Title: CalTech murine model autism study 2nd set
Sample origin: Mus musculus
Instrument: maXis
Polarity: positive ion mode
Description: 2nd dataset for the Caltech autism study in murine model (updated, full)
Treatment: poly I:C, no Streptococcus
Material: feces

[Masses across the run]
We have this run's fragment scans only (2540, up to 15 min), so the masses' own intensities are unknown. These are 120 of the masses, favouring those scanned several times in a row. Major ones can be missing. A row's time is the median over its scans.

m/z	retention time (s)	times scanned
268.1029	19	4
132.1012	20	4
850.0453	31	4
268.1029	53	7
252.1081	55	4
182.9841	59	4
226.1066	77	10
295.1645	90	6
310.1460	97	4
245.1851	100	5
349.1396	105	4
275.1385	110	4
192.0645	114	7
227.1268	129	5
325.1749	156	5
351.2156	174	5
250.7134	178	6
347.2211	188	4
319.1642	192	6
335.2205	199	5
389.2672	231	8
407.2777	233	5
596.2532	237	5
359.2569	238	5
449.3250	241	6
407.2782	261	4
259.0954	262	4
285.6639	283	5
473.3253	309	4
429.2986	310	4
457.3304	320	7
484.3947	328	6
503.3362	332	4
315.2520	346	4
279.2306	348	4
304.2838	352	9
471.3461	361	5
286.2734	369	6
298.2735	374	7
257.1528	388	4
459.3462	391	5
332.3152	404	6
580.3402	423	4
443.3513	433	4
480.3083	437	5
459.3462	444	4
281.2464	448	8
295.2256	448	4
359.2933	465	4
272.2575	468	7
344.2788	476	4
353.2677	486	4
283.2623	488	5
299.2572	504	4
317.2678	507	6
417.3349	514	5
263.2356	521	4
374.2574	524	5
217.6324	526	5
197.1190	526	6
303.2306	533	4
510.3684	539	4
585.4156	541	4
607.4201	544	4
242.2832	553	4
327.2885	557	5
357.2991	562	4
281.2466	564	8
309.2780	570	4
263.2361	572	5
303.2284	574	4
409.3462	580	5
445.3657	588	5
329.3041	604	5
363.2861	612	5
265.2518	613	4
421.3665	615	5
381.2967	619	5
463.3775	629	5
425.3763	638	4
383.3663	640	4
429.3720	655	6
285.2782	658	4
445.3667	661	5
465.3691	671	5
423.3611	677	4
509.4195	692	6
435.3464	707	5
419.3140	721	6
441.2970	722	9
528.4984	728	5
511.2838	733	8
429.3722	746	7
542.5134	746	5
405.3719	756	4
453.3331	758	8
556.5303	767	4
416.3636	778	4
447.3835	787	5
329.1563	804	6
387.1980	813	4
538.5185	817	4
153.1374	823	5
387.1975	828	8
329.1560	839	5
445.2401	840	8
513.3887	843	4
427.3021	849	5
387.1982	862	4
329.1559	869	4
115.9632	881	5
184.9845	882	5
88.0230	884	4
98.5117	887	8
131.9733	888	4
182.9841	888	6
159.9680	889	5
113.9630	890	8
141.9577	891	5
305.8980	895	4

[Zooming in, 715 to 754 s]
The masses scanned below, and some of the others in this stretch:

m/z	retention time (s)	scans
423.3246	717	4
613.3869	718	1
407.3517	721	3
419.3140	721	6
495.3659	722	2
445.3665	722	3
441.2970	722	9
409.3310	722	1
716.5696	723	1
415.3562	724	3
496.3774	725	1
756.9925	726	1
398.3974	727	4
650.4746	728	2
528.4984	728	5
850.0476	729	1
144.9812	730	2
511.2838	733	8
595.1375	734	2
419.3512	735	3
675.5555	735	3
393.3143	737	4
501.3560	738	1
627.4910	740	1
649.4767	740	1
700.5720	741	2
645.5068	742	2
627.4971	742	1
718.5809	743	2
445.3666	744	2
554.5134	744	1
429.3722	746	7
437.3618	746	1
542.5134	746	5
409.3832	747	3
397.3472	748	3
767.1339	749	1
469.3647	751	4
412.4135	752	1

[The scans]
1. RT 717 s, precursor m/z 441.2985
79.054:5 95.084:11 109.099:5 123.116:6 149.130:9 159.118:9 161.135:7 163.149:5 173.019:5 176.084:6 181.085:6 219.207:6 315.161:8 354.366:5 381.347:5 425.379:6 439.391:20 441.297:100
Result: Tentative composition C26H42NaO4+. This scan alone may not settle the call.

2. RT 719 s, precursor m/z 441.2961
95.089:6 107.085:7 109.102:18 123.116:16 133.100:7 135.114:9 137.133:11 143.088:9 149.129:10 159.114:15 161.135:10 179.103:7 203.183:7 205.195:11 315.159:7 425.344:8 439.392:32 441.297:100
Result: Tentative composition C26H42NaO4+.

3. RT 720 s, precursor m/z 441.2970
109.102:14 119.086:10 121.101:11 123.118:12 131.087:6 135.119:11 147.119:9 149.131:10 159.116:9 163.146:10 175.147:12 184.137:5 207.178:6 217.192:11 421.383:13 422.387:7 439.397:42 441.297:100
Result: Tentative composition C26H42NaO4+.

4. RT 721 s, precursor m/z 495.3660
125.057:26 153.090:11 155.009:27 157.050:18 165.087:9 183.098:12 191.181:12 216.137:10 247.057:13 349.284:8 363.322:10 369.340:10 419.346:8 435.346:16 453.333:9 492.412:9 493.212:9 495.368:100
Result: Mass differences fit C5H8O4 to 363.322. Small ions: 157.050 C8H5N4+. No confident formula. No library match.

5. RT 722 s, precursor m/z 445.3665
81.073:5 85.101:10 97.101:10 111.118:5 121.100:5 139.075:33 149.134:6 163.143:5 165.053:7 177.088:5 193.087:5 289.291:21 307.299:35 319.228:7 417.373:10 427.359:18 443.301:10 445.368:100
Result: Ion formula C29H49O3+; adduct and structure open. This scan alone may not settle the call.

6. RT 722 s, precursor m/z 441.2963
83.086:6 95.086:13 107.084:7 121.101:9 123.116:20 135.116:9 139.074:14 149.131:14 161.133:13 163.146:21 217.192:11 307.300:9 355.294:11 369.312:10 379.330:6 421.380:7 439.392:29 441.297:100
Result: Tentative composition C26H42NaO4+.

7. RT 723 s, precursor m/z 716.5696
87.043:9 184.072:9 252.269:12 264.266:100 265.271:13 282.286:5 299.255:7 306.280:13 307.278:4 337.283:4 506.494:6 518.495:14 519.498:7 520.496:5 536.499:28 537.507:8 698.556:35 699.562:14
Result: Likely formula C40H77NO9 ([M+H]+, ion C40H78NO9+). Confidence 0.94. Class: Sphingolipids.
Fragment ions:
- 698.556: C40H76NO8+ (loss of H2O)
- 536.499: C34H66NO3+ (loss of C6H12O6)
- 264.266: C18H34N+
- 87.043: C4H7O2+

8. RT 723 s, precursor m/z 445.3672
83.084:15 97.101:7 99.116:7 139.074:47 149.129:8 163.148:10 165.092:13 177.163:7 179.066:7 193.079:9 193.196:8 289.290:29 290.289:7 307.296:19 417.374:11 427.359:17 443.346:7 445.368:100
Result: Tentative composition C29H49O3+.

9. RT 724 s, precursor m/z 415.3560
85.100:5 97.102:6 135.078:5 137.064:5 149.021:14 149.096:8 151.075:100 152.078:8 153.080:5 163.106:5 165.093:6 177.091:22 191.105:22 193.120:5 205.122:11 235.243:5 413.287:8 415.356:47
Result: Ion formula C28H47O2+; adduct and structure open. Confidence 0.96. Class: Prenol lipids.
Structure candidates for C28H46O2 [M+H]+, most likely first:
- CC(C)=CCCC(C)CCCC(C)CCCC1(C)CCc2cc(O)c(C)c(C)c2O1: 12%
- CC(=CCCC(C)CCCC1(C)CCc2cc(O)c(C)c(C)c2O1)CCCC(C)C: 11%
- CC(=CCCC(C)CCCC1(C)CCc2c(C)c(O)cc(C)c2O1)CCCC(C)C: 10%
- CC(C)=CCCC(C)CCCC(C)CCCC1(C)CCc2c(C)c(O)cc(C)c2O1: 9%
- CC(=CCCC1(C)CCc2cc(O)c(C)c(C)c2O1)CCCC(C)CCCC(C)C: 8%
- not listed: 50%
Fragment ions:
- 415.356: precursor
- 205.122: C13H17O2+
- 191.105: C12H15O2+
- 177.091: C11H13O2+
- 151.075: C9H11O2+
- 149.096: C10H13O+

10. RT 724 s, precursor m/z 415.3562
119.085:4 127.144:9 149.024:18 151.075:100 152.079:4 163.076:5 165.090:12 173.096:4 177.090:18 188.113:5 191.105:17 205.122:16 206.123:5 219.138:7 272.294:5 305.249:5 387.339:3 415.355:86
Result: Likely formula C28H46O2 ([M+H]+, ion C28H47O2+). This scan alone may not settle the call. Confidence 0.76.
Structure candidates for C28H46O2 [M+H]+, most likely first:
- CC(=CCCC(C)CCCC1(C)CCc2cc(O)c(C)c(C)c2O1)CCCC(C)C: 10%
- CC(C)=CCCC(C)CCCC(C)CCCC1(C)CCc2cc(O)c(C)c(C)c2O1: 9%
- CC(=CCCC(C)CCCC1(C)CCc2c(C)c(O)cc(C)c2O1)CCCC(C)C: 7%
- CC(=CCCC1(C)CCc2cc(O)c(C)c(C)c2O1)CCCC(C)CCCC(C)C: 6%
- CC(C)=CCCC(C)CCCC(C)CCCC1(C)CCc2c(C)c(O)cc(C)c2O1: 5%
- not listed: 63%
Fragment ions:
- 205.122: C13H17O2+
- 191.105: C12H15O2+
- 177.090: C11H13O2+
- 165.090: C10H13O2+
- 151.075: C9H11O2+
- 119.085: C9H11+

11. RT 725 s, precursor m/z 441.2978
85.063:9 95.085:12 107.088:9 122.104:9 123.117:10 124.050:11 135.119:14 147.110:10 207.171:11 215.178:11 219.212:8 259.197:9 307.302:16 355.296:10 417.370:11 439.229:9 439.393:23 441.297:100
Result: Tentative composition C28H41O4+. This scan alone may not settle the call.

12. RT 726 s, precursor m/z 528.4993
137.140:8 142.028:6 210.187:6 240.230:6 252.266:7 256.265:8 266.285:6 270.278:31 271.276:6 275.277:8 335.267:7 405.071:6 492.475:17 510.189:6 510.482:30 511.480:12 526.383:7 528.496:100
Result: Ion formula C32H66NO4+; adduct and structure open. This scan alone may not settle the call.

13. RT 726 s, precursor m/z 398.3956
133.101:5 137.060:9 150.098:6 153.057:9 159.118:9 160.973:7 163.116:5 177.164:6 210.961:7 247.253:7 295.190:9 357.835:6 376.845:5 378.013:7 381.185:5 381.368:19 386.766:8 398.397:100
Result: Mass differences fit NH3 to 381.368. Small ions: 133.101 C10H13+. No confident formula. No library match.

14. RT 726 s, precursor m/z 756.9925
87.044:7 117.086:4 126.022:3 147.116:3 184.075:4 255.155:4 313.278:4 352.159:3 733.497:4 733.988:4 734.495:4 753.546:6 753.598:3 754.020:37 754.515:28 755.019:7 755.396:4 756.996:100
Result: Small ions: 147.116 C11H15+, 87.044 C4H7O2+. No confident formula. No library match.

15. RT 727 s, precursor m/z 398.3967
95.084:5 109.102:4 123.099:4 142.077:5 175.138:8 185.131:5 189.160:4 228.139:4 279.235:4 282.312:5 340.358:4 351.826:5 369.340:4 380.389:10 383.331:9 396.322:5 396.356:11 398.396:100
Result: Tentative composition C25H52NO2+. This scan alone may not settle the call.

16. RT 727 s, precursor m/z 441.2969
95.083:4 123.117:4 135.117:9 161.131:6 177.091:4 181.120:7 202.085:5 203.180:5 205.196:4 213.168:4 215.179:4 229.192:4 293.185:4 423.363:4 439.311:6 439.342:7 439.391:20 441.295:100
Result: Tentative composition C26H42NaO4+.

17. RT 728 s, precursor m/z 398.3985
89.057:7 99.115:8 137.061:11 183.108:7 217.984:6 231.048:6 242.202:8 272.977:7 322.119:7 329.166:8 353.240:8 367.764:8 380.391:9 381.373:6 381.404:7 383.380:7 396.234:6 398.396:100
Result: Tentative composition C25H52NO2+.

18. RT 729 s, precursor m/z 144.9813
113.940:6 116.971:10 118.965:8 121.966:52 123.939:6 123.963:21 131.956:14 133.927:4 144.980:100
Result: Likely inorganic or metal-containing ion. Confidence 0.80.

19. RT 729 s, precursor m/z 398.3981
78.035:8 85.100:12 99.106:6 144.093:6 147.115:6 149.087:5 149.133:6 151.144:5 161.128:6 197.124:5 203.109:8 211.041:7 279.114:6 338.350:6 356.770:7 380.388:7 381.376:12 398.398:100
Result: Tentative composition C25H52NO2+.

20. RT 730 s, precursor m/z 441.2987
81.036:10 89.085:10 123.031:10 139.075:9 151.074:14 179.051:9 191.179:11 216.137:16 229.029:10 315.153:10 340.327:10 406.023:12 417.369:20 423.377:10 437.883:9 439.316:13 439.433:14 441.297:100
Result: Tentative composition C28H41O4+. This scan alone may not settle the call.

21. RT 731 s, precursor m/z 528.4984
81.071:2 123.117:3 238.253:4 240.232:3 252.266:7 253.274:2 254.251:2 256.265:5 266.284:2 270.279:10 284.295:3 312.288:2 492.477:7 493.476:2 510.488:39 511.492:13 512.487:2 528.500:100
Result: Mass differences fit H2O to 510.488, 2 H2O to 492.477. No confident formula. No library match.

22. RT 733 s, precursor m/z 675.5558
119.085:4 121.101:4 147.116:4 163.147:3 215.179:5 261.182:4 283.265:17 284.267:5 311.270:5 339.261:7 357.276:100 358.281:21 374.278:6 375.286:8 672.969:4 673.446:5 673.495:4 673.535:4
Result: Likely formula C42H74O6 ([M+H]+, ion C42H75O6+). Confidence 0.86. Class: Steroids and steroid derivatives.
Structure candidates for C42H74O6 [M+H]+, most likely first:
- CCCCCCC(O)CCCCCCCCCCC(=O)OC1CCC2(C)C(CCC3C2CC(O)C2(C)C(C(C)CCC(=O)O)CCC32)C1 (in silico): 8%
- CCCCCCC(O)CCCCCCCCCCC(=O)OC1CCC2(C)C(C1)CC(O)C1C2CCC2(C)C(C(C)CCC(=O)O)CCC12 (in silico): 6%
- not listed: 86%
Fragment ions:
- 357.276: C24H37O2+
- 215.179: C16H23+
- 119.085: C9H11+

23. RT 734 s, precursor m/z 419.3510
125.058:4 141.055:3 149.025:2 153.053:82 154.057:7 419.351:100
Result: Likely formula C27H46O3 ([M+H]+, ion C27H47O3+). Confidence 0.91.
Structure candidates for C27H46O3 [M+H]+, most likely first:
- CCCCCCCCCCCCCCCCCCCCC1=CC(=O)C=C(OC)C1=O (in silico): 8%
- COc1c(O)cc(O)cc1CCC(C)CCCC(C)CCCC(C)CCC=C(C)C: 4%
- not listed: 88%
Fragment ions:
- 419.351: precursor
- 153.053: C8H9O3+
- 125.058: C7H9O2+

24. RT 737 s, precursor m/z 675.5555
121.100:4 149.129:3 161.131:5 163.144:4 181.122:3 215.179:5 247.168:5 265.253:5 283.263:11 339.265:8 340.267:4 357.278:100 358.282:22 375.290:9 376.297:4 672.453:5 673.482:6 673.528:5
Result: Likely formula C42H74O6 ([M+H]+, ion C42H75O6+). Confidence 0.86. Class: Steroids and steroid derivatives.
Structure candidates for C42H74O6 [M+H]+, most likely first:
- CCCCCCC(O)CCCCCCCCCCC(=O)OC1CCC2(C)C(CCC3C2CC(O)C2(C)C(C(C)CCC(=O)O)CCC32)C1 (in silico): 8%
- CCCCCCC(O)CCCCCCCCCCC(=O)OC1CCC2(C)C(C1)CC(O)C1C2CCC2(C)C(C(C)CCC(=O)O)CCC12 (in silico): 6%
- not listed: 86%
Fragment ions:
- 357.278: C24H37O2+
- 339.265: C24H35O+
- 283.263: C18H35O2+
- 247.168: C16H23O2+
- 215.179: C16H23+
- 161.131: C12H17+

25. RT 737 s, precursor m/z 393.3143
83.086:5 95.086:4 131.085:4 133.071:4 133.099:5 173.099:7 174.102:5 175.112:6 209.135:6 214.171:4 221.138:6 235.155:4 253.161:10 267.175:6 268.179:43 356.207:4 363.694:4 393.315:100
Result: Tentative composition C28H41O+.

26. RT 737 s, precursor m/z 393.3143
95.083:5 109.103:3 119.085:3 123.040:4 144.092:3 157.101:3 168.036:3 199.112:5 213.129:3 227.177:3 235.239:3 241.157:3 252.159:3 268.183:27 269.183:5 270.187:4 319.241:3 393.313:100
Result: Tentative composition C28H41O+.

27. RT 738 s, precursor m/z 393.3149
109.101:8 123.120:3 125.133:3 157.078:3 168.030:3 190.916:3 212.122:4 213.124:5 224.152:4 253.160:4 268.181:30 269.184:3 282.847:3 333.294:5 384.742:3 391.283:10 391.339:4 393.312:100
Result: Tentative composition C28H41O+. This scan alone may not settle the call.

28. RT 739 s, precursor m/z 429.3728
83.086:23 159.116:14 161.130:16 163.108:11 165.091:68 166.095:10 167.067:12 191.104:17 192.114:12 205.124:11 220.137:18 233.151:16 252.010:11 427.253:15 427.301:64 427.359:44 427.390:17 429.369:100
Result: Tentative composition C29H49O2+. This scan alone may not settle the call.

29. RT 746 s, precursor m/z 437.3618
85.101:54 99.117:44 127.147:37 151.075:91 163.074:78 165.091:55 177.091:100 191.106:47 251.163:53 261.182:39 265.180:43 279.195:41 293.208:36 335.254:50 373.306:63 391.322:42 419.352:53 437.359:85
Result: The ion is best explained as C27H49O4+.
Fragment ions:
- 437.359: precursor
- 279.195: C17H27O3+ (loss of C10H22O)
- 251.163: C15H23O3+ (loss of C12H26O)
- 191.106: C12H15O2+
- 177.091: C11H13O2+
- 165.091: C10H13O2+
- 163.074: C10H11O2+
- 151.075: C9H11O2+
- 127.147: C9H19+
- 85.101: C6H13+

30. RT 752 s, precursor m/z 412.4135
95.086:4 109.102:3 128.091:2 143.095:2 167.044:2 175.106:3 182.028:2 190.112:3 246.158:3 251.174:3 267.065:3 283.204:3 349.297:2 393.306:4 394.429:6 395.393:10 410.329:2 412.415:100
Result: Tentative composition C26H54NO2+. This scan alone may not settle the call.

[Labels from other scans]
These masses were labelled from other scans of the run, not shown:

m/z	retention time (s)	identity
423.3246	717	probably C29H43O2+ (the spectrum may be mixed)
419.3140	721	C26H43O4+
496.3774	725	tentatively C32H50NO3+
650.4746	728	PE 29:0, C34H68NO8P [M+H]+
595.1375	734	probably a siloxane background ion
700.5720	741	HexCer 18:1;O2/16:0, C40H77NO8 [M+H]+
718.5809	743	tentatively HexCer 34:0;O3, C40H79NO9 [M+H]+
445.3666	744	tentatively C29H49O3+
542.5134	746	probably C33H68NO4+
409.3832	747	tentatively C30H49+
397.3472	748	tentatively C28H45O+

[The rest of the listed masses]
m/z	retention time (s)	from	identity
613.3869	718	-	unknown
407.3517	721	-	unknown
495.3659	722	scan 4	unknown
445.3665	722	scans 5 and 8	probably C29H49O3+
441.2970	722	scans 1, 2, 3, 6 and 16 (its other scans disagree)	tentatively C26H42NaO4+
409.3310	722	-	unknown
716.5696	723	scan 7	probably C40H77NO9 [M+H]+
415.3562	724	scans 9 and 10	probably C28H46O2 [M+H]+
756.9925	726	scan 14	unknown
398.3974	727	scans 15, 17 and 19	tentatively C25H52NO2+
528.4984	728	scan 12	probably C32H66NO4+
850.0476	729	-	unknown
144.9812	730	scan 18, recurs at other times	probably an inorganic or metal-containing ion (perhaps background, or a peak's tail)
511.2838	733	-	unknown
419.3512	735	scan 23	probably C27H46O3 [M+H]+
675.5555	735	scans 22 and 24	probably C42H74O6 [M+H]+
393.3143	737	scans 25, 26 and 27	tentatively C28H41O+
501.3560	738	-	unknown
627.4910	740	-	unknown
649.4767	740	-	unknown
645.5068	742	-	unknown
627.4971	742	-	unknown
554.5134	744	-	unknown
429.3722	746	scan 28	tentatively C29H49O2+
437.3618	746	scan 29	C27H49O4+
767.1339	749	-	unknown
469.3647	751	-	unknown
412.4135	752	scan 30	tentatively C26H54NO2+